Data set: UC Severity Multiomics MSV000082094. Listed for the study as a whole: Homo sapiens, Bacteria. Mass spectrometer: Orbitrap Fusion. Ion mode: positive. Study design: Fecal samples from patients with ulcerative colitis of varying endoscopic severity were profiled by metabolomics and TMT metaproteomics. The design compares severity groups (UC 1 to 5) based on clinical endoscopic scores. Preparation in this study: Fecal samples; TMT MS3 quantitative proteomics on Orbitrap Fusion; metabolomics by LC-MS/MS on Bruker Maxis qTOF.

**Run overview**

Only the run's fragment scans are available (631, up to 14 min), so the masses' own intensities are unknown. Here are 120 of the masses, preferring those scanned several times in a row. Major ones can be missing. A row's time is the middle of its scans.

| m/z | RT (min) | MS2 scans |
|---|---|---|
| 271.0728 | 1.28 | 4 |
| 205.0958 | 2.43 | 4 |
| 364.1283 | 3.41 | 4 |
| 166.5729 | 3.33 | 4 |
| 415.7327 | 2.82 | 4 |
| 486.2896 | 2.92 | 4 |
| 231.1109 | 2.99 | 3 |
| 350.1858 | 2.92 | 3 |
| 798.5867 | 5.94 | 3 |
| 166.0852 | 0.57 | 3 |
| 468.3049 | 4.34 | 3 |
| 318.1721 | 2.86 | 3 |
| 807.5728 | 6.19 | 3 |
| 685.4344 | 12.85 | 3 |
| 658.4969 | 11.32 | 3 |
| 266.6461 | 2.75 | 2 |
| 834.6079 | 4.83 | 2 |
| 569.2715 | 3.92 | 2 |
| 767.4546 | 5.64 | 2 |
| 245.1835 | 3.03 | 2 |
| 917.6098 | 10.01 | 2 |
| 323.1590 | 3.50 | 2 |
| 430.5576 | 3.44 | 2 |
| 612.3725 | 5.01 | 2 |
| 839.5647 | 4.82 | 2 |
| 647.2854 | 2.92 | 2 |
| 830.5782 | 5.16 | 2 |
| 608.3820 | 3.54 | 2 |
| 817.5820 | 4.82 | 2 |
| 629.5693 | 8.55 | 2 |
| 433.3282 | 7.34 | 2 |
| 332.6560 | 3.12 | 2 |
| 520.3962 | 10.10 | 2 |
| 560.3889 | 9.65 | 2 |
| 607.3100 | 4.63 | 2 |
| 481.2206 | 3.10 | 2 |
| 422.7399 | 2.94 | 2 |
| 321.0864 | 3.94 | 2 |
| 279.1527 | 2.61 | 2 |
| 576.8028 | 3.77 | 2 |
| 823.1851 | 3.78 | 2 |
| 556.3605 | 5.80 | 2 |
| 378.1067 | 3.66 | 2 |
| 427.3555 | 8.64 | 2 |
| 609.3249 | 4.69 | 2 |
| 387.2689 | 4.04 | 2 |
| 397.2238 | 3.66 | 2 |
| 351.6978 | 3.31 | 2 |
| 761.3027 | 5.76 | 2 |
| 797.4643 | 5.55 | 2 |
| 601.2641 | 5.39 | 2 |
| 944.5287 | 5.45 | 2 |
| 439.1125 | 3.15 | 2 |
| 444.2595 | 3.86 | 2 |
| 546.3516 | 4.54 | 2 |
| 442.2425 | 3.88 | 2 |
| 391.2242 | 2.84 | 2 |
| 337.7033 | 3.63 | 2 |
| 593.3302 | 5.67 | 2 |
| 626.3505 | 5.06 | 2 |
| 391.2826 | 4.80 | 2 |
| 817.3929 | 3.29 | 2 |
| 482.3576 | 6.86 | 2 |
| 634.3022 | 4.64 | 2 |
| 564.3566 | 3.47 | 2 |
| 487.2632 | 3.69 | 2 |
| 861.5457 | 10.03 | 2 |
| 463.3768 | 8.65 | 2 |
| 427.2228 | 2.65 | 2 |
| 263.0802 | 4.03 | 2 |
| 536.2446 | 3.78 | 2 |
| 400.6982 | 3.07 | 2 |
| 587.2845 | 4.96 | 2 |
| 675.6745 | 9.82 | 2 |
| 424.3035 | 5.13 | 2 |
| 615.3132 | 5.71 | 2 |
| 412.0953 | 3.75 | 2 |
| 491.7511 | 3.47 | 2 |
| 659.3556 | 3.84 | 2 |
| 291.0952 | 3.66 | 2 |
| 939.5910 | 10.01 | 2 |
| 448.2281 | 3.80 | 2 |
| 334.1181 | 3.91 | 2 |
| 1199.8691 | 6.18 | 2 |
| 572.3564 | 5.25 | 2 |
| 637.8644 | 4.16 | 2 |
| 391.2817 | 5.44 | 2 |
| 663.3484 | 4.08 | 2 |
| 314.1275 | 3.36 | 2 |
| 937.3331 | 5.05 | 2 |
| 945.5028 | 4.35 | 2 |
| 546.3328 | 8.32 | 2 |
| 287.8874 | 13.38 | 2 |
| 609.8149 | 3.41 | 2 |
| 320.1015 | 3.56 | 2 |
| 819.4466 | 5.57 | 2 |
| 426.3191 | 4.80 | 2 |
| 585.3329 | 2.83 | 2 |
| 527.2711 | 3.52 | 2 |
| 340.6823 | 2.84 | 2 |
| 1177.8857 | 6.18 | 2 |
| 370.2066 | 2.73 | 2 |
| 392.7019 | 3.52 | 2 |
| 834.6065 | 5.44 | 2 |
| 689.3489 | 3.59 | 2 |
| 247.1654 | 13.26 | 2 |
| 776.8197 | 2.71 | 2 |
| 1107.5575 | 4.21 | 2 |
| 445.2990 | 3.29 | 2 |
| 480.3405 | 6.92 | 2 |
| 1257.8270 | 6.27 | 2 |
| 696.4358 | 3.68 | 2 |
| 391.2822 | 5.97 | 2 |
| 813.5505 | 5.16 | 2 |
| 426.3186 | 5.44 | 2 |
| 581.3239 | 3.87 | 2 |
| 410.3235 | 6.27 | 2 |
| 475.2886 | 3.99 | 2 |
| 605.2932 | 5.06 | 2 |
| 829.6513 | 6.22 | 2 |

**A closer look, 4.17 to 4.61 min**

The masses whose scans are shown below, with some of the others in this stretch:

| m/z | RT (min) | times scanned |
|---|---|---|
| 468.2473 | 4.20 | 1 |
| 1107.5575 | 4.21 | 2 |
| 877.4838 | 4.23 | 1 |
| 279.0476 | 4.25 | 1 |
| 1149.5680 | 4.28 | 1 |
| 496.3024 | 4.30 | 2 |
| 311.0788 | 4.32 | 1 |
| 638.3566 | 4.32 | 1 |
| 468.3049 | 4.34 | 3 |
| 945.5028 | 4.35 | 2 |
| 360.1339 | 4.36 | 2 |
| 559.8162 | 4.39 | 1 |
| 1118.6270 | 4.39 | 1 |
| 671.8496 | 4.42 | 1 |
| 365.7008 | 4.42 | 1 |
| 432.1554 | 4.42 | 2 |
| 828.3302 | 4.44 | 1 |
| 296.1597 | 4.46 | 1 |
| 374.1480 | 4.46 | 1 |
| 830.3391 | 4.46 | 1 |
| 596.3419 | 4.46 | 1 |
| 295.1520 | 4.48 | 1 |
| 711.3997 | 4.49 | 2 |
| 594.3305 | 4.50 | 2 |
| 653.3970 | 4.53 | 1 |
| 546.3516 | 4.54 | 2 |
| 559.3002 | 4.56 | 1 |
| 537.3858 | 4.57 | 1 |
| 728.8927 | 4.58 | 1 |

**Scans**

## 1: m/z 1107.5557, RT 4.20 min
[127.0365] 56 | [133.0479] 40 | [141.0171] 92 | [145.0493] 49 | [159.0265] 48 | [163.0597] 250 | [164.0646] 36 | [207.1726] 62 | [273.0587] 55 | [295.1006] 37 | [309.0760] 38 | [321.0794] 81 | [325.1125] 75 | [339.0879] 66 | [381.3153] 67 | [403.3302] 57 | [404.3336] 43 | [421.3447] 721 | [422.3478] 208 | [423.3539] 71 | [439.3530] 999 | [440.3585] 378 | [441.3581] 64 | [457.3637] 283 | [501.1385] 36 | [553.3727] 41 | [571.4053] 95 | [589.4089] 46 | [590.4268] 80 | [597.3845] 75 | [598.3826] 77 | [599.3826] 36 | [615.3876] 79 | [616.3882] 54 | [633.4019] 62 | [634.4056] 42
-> [M+H]+ of C53H86O24; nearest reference CC1(C)CC2C3=CCC4C5(C)CCC(OC6OC(C(=O)O)C(O)C(O)C6OC6OC(CO)C(O)C(O)C6O)C(C)(CO)C5CCC4(C)C3(C)CCC2(C)C(OC2OCC(O)C(OC3OC(CO)C(O)C(O)C3O)C2O)C1O, or a close isomer. Compound class: Lipids and lipid-like molecules > Prenol lipids.
Annotated peaks:
- 141.0171 C6H5O4+
- 145.0493 C6H9O4+
- 163.0597 C6H11O5+
- 295.1006 C11H19O9+
- 321.0794 C12H17O10+
- 325.1125 C12H21O10+
- 339.0879 C12H19O11+
- 421.3447 C30H45O+
- 439.3530 C30H47O2+
- 457.3637 C30H49O3+

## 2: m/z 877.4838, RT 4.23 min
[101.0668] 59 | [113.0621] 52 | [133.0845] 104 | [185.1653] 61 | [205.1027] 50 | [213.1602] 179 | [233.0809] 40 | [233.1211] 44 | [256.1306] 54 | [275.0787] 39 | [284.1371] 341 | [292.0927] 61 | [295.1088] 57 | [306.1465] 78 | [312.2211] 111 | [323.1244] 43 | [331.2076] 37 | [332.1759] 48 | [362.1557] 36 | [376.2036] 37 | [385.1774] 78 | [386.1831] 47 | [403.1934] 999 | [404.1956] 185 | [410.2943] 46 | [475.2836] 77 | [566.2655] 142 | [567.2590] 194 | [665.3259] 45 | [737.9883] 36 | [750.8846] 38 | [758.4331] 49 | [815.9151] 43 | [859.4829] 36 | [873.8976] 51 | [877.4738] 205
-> Likely Spinorphin, CC(C)CC(N)C(=O)NC(C(=O)NC(C(=O)NC(Cc1ccc(O)cc1)C(=O)N1CCCC1C(=O)NC(Cc1c[nH]c2ccccc12)C(=O)NC(C(=O)O)C(C)O)C(C)C)C(C)C or a close isomer (C45H64N8O10, [M+H]+). Estimated probability 0.70.
Annotated peaks:
- 185.1653 C10H21N2O+
- 213.1602 C11H21N2O2+
- 284.1371 C16H18N3O2+
- 312.2211 C11H30N5O5+
- 410.2943 C17H40N5O6+
- 877.4738 C45H65N8O10+ precursor

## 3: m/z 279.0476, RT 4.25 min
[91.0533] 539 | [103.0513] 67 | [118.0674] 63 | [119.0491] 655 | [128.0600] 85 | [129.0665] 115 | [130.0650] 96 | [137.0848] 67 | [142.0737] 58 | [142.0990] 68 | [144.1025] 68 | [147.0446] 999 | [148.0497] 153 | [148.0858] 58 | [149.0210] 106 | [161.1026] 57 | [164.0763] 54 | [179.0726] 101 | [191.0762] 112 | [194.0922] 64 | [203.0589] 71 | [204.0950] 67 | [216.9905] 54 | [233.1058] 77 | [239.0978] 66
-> Unknown.

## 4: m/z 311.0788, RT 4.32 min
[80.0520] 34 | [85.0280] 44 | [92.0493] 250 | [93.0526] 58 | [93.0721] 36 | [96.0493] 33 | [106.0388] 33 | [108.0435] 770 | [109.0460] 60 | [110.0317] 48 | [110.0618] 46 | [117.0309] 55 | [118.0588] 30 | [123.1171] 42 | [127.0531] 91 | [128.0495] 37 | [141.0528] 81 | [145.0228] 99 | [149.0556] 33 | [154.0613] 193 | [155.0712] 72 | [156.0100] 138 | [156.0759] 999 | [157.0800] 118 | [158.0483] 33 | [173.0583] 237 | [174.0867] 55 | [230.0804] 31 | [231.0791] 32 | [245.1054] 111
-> [M+H]+ of C12H14N4O4S. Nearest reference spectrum Sulfadimethoxine, COc1cc(NS(=O)(=O)c2ccc(N)cc2)nc(OC)n1; the fit is partial, so an isomer is as likely. Ambiguous: Sulfadoxine (COc1ncnc(NS(=O)(=O)c2ccc(N)cc2)c1OC) fits too. Compound class: Benzene and substituted derivatives.
Annotated peaks:
- 92.0493 C6H6N+
- 108.0435 C6H6NO+
- 127.0531 C10H7+ (loss of C2H8N4O4S)
- 154.0613 C6H8N3O2+ (loss of C6H7NO2S)
- 156.0100 C6H6NO2S+ (loss of C6H9N3O2)
- 156.0759 C6H10N3O2+ (loss of C6H5NO2S)

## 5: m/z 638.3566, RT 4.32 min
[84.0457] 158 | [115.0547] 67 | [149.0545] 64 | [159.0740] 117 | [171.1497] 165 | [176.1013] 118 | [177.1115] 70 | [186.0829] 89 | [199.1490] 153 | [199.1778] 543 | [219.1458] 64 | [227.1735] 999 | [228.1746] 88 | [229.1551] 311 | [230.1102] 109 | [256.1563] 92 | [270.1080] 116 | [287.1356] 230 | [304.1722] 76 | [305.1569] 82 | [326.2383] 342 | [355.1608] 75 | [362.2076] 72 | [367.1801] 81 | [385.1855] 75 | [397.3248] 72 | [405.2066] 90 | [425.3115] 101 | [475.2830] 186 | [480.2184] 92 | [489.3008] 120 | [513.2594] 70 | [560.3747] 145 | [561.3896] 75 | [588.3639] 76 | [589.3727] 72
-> Low-mass fragments fit 171.1497 C9H19N2O+, 115.0547 C9H7+.

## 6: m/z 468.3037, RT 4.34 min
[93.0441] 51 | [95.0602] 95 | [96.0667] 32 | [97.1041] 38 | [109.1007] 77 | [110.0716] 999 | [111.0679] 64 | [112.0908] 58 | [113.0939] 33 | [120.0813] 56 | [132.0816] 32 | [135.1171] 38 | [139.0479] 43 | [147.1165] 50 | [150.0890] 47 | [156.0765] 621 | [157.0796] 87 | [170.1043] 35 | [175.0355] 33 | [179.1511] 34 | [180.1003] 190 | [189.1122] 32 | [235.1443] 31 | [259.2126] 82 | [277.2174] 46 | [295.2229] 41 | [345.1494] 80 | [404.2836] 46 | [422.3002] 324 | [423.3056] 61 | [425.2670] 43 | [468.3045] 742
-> C24H42N3O6+; most likely C24H41N3O6 as [M+H]+. No structure assigned. Estimated probability 0.90.
Annotated peaks:
- 93.0441 C5H5N2+
- 95.0602 C5H7N2+
- 109.1007 C8H13+
- 110.0716 C5H8N3+
- 120.0813 C8H10N+
- 147.1165 C11H15+
- 156.0765 C6H10N3O2+
- 180.1003 C10H14NO2+
- 277.2174 C18H29O2+ (loss of C6H13N3O4)
- 422.3002 C23H40N3O4+ (loss of CH2O2)
- 468.3045 C24H42N3O6+ precursor

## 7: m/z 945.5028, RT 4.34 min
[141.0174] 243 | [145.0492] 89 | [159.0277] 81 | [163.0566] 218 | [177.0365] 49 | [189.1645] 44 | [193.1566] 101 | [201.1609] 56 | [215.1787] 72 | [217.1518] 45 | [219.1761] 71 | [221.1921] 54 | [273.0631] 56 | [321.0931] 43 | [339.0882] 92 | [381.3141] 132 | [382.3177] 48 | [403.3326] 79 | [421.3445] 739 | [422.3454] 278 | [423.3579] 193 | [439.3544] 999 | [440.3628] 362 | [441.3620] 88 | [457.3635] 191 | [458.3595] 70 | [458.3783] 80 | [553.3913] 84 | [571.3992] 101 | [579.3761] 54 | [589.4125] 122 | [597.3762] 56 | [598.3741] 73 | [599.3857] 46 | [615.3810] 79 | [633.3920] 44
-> C47H77O19+; most likely C47H76O19 as [M+H]+. No structure assigned. Estimated probability 0.96.
Annotated peaks:
- 141.0174 C6H5O4+
- 145.0492 C6H9O4+
- 159.0277 C6H7O5+
- 189.1645 C14H21+
- 193.1566 C13H21O+
- 215.1787 C16H23+
- 321.0931 C16H17O7+
- 339.0882 C12H19O11+
- 381.3141 C27H41O+
- 403.3326 C30H43+
- 421.3445 C30H45O+
- 423.3579 C30H47O+
- 439.3544 C30H47O2+
- 457.3635 C30H49O3+
- 553.3913 C28H57O10+
- 579.3761 C29H55O11+
- 615.3810 C36H55O8+
- 633.3920 C36H57O9+
Possible structures for C47H76O19 [M+H]+ (probability):
- 0.20 Kudzusaponin SA2, CC1(C)CC2C3=CCC4C5(C)CCC(OC6OC(C(=O)O)C(O)C(O)C6OC6OC(CO)C(O)C(O)C6O)C(C)(CO)C5CCC4(C)C3(C)CCC2(C)C(OC2OCC(O)C(O)C2O)C1O
- 0.03 CC1(C)CC2C3=CCC4C5(C)CCC(OC6OC(C(=O)O)C(O)C(O)C6OC6OC(CO)C(O)C(O)C6O)C(C)(CO)C5CCC4(C)C3(C)CCC2(C)C(O)C1OC1OCC(O)C(O)C1O
- 0.77 none of these

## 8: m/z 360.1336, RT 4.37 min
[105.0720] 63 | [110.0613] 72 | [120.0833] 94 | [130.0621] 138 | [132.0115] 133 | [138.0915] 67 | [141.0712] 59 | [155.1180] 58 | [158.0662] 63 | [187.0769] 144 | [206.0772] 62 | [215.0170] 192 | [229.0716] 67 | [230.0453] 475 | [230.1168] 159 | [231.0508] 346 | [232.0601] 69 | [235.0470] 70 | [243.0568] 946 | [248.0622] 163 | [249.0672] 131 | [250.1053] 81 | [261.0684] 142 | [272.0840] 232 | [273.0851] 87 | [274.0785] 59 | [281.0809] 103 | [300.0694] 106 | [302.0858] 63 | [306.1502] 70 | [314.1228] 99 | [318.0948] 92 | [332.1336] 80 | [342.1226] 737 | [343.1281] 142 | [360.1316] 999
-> [M+H]+ of C18H18FN3O4, probably O=CN1CCN(c2cc3c(cc2F)c(=O)c(C(=O)O)cn3C2CC2)CC1. Estimated probability 0.70. Class: Quinolines and derivatives.
Annotated peaks:
- 105.0720 C5H10FO+
- 110.0613 C3H9FNO2+
- 141.0712 C8H10FO+
- 155.1180 C8H15N2O+
- 187.0769 C9H12FO3+ (loss of C9H7N3O)
- 230.0453 C12H8NO4+ (loss of C6H11FN2)
- 232.0601 C12H10NO4+ (loss of C6H9FN2)
- 243.0568 C13H8FN2O2+ (loss of C5H11NO2)
- 249.0672 C12H10FN2O3+ (loss of C6H9NO)
- 250.1053 C13H16NO4+ (loss of C5H3FN2)
- 281.0809 C17H13O4+ (loss of CH6FN3)
- 342.1226 C18H17FN3O3+ (loss of H2O)
- 360.1316 C18H19FN3O4+ precursor
Possible structures for C18H18FN3O4 [M+H]+ (probability):
- 0.70 O=CN1CCN(c2cc3c(cc2F)c(=O)c(C(=O)O)cn3C2CC2)CC1
- 0.30 none of these

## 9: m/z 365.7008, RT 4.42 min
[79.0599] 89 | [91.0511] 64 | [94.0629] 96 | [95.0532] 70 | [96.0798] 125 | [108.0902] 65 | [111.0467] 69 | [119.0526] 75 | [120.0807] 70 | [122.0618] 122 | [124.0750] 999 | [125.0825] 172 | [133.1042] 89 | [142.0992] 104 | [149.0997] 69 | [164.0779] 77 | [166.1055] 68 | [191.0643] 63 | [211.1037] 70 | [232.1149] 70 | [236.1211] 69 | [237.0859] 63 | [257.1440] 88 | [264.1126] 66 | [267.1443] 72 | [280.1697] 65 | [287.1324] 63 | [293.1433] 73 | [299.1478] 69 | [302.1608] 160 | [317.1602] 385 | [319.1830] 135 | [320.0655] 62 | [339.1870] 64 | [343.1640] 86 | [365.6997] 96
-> Low-mass fragments fit 120.0807 C8H10N+.

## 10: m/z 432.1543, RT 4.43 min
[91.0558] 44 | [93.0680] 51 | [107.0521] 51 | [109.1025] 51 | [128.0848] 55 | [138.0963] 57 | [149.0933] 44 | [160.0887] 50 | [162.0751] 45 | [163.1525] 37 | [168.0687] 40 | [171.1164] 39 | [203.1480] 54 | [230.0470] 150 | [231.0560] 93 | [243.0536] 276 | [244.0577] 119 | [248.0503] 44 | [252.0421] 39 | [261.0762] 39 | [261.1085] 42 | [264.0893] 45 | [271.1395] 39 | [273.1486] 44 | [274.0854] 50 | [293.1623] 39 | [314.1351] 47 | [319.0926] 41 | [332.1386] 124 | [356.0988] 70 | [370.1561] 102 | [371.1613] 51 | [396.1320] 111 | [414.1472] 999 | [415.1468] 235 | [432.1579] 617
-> Tentatively O=C(O)CCC(=O)N1CCN(c2cc3c(cc2F)c(=O)c(C(=O)O)cn3C2CC2)CC1 (C21H22FN3O6, [M+H]+). Estimated probability 0.62. Class: Quinolines and derivatives. A better scan would help confirm this.
Annotated peaks:
- 91.0558 C4H8FO+
- 93.0680 C7H9+
- 162.0751 C6H12NO4+
- 243.0536 C13H8FN2O2+ (loss of C8H15NO4)
- 273.1486 C17H21O3+ (loss of C4H2FN3O3)
- 370.1561 C20H21FN3O3+ (loss of CH2O3)
- 396.1320 C21H19FN3O4+ (loss of 2 H2O)
- 414.1472 C21H21FN3O5+ (loss of H2O)
- 432.1579 C21H23FN3O6+ precursor
Possible structures for C21H22FN3O6 [M+H]+ (probability):
- 0.62 O=C(O)CCC(=O)N1CCN(c2cc3c(cc2F)c(=O)c(C(=O)O)cn3C2CC2)CC1
- 0.38 none of these

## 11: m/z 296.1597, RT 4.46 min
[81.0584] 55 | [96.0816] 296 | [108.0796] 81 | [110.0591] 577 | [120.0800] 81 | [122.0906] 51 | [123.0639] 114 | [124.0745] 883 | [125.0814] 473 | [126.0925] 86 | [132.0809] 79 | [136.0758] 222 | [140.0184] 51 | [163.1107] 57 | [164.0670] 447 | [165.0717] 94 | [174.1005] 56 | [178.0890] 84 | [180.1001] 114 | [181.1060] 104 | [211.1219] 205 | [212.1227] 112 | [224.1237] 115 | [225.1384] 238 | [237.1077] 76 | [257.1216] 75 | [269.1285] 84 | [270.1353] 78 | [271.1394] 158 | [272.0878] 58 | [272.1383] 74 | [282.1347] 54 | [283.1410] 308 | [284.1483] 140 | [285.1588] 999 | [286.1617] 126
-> Low-mass fragments fit 132.0809 C9H10N+, 120.0800 C8H10N+, 96.0816 C6H10N+.

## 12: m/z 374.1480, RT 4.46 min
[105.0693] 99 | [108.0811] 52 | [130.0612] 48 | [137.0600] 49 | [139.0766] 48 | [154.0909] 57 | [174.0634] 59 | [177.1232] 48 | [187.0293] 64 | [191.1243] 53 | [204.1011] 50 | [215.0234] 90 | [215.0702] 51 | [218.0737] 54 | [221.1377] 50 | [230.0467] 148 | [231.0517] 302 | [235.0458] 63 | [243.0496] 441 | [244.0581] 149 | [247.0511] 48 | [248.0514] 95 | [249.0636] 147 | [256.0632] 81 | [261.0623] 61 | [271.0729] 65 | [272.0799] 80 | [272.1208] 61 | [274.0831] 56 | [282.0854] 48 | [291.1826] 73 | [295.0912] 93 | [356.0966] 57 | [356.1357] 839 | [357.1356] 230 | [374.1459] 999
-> Candidate ion formulas, none certain: C19H21FN3O4+ 0.76. The first would be C19H20FN3O4 as [M+H]+. Under C19H21FN3O4+: fragments: 356.1357 C19H19FN3O3+, 261.0623 C16H9N2O2+, 249.0636 C12H10FN2O3+, 247.0511 C12H8FN2O3+, 244.0581 C13H10NO4+, 139.0766 C5H12FO3+, 130.0612 C4H8N3O2+. Mass differences fit H2O to 356.1357.

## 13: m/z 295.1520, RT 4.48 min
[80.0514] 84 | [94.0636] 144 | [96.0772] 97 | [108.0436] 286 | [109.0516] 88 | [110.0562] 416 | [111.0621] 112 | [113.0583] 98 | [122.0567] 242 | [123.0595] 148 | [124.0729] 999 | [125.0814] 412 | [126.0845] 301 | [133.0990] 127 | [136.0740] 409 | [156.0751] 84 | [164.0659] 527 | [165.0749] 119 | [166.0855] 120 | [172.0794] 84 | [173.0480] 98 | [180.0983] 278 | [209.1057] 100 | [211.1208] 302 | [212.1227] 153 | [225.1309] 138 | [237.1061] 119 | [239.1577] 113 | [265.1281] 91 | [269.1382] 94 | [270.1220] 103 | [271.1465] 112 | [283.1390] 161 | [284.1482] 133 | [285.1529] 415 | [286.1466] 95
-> Mass differences fit C6H10O5 to 133.0990.

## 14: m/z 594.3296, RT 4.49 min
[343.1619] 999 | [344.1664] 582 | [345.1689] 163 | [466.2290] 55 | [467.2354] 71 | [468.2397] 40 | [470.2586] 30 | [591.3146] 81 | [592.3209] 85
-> Best ion formula, uncertain: C33H45N4O6+. The selected precursor is its M+1 isotope peak. Estimated probability 0.65.

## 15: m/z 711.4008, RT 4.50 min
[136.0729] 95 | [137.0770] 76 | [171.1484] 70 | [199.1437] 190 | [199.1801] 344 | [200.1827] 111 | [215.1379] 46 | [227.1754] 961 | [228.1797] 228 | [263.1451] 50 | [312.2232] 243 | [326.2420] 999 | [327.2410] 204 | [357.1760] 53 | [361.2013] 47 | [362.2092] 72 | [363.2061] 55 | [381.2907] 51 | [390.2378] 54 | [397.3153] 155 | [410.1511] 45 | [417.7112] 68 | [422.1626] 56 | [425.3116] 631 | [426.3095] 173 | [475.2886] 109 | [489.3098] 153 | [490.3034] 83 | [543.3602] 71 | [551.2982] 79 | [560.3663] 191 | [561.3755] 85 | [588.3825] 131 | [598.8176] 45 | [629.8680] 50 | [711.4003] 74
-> No annotation.

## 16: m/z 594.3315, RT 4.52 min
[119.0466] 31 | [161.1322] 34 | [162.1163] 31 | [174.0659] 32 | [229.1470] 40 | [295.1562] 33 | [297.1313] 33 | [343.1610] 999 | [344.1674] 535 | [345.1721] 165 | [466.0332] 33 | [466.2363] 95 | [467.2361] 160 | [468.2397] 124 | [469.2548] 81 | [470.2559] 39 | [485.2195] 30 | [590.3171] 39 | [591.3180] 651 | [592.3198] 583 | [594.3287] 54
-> Best ion formula, uncertain: C33H45N4O6+. The selected precursor is its M+1 isotope peak. Estimated probability 0.55.

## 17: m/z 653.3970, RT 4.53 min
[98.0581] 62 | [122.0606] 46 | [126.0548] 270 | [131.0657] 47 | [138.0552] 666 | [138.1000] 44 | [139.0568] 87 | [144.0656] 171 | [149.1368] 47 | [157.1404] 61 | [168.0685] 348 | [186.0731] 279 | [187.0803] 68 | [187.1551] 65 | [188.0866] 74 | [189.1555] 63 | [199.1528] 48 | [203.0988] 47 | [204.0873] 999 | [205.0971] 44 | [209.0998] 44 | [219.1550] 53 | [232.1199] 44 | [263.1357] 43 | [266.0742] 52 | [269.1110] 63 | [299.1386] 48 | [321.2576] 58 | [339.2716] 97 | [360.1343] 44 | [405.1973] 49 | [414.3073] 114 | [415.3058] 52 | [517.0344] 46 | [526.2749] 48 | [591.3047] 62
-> C34H57N2O10+; most likely C34H56N2O10 as [M+H]+. No structure assigned. Estimated probability 0.93. Class: Steroids and steroid derivatives.
Annotated peaks:
- 98.0581 C5H8NO+
- 122.0606 C7H8NO+
- 126.0548 C6H8NO2+
- 138.0552 C7H8NO2+
- 144.0656 C6H10NO3+
- 204.0873 C8H14NO5+
- 205.0971 C11H13N2O2+
- 209.0998 C8H17O6+
- 269.1110 C12H17N2O5+
- 299.1386 C17H19N2O3+
- 321.2576 C24H33+

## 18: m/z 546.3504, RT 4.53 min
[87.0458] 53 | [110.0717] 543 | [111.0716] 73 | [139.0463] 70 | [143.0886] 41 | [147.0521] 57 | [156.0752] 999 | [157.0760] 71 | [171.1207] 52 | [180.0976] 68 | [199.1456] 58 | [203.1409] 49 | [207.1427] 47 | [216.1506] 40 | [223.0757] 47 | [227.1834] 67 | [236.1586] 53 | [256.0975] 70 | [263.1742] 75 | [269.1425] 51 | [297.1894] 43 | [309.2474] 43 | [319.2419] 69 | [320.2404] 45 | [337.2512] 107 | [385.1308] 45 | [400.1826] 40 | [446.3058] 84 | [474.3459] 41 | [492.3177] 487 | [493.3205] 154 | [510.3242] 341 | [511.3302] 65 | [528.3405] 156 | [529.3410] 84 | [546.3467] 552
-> Tentative: His-CA (C30H47N3O6, [M+H]+), C(C)(CCC(=O)NC(Cc1c[nH]cn1)C(=O)O)C1CCC2C3C(O)CC4CC(O)CCC4(C)C3CC(O)C12C, or a close isomer. Ambiguous: His-bMCA (CC(CCC(=O)NC(Cc1c[nH]cn1)C(=O)O)C1CCC2C3C(O)C(O)C4CC(O)CCC4(C)C3CCC12C) fits too.
Annotated peaks:
- 110.0717 C5H8N3+
- 156.0752 C6H10N3O2+
- 199.1456 C15H19+
- 319.2419 C24H31+
- 337.2512 C24H33O+
- 492.3177 C30H42N3O3+ (loss of 3 H2O)
- 528.3405 C30H46N3O5+ (loss of H2O)
- 546.3467 C30H48N3O6+ precursor

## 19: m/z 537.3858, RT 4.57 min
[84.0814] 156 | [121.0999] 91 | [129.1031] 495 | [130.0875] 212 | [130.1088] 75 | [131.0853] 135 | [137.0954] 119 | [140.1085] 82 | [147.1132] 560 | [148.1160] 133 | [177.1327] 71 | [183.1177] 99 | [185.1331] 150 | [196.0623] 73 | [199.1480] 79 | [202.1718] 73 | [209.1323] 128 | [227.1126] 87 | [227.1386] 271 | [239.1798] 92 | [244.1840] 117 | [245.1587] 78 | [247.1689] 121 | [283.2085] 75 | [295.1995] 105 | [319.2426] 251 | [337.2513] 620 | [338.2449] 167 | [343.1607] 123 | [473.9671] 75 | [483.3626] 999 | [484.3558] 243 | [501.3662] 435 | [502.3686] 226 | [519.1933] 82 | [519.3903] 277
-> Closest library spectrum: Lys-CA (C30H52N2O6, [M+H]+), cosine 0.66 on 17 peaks; too weak to name it. Mass differences fit 2 H2O to 501.3662. Low-mass fragments fit 131.0853 C10H11+, 129.1031 C6H13N2O+, 84.0814 C5H10N+. Possible markers: 84.0814 (lysine or pipecolate immonium).

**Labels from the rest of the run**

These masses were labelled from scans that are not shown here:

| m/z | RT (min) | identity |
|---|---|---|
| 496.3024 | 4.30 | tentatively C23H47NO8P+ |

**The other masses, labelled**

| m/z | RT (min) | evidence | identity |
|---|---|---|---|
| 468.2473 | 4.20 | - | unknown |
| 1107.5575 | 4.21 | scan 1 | tentatively CC1(C)CC2C3=CCC4C5(C)CCC(OC6OC(C(=O)O)C(O)C(O)C6OC6OC(CO)C(O)C(O)C6O)C(C)(CO)C5CCC4(C)C3(C)CCC2(C)C(OC2OCC(O)C(OC3OC(CO)C(O)C(O)C3O)C2O)C1O or an isomer, C53H86O24 [M+H]+ |
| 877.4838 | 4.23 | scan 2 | likely Spinorphin or an isomer, C45H64N8O10 [M+H]+ |
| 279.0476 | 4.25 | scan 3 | unknown |
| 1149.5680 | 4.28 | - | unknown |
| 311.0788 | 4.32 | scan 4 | tentatively Sulfadimethoxine or an isomer, C12H14N4O4S [M+H]+, often an added standard |
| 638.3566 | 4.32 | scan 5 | unknown |
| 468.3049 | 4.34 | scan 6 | probably C24H41N3O6 [M+H]+ |
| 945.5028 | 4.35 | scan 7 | probably C47H76O19 [M+H]+ |
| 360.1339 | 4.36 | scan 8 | likely O=CN1CCN(c2cc3c(cc2F)c(=O)c(C(=O)O)cn3C2CC2)CC1, C18H18FN3O4 [M+H]+ |
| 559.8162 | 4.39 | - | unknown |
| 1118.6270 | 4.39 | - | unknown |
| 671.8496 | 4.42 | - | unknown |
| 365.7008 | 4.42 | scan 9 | unknown |
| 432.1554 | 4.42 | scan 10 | tentatively O=C(O)CCC(=O)N1CCN(c2cc3c(cc2F)c(=O)c(C(=O)O)cn3C2CC2)CC1, C21H22FN3O6 [M+H]+ |
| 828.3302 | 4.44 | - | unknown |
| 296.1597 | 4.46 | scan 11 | unknown |
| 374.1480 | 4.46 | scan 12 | unknown |
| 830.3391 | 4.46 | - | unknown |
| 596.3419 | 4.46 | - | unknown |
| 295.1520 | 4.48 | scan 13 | unknown |
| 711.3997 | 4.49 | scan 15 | unknown |
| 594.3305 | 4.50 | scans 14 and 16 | perhaps an isotope peak of C33H45N4O6+ |
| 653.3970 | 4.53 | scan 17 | probably C34H56N2O10 [M+H]+ |
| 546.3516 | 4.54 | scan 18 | tentatively His-CA or an isomer, C30H47N3O6 [M+H]+ |
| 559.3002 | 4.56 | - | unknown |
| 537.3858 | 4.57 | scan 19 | unknown |
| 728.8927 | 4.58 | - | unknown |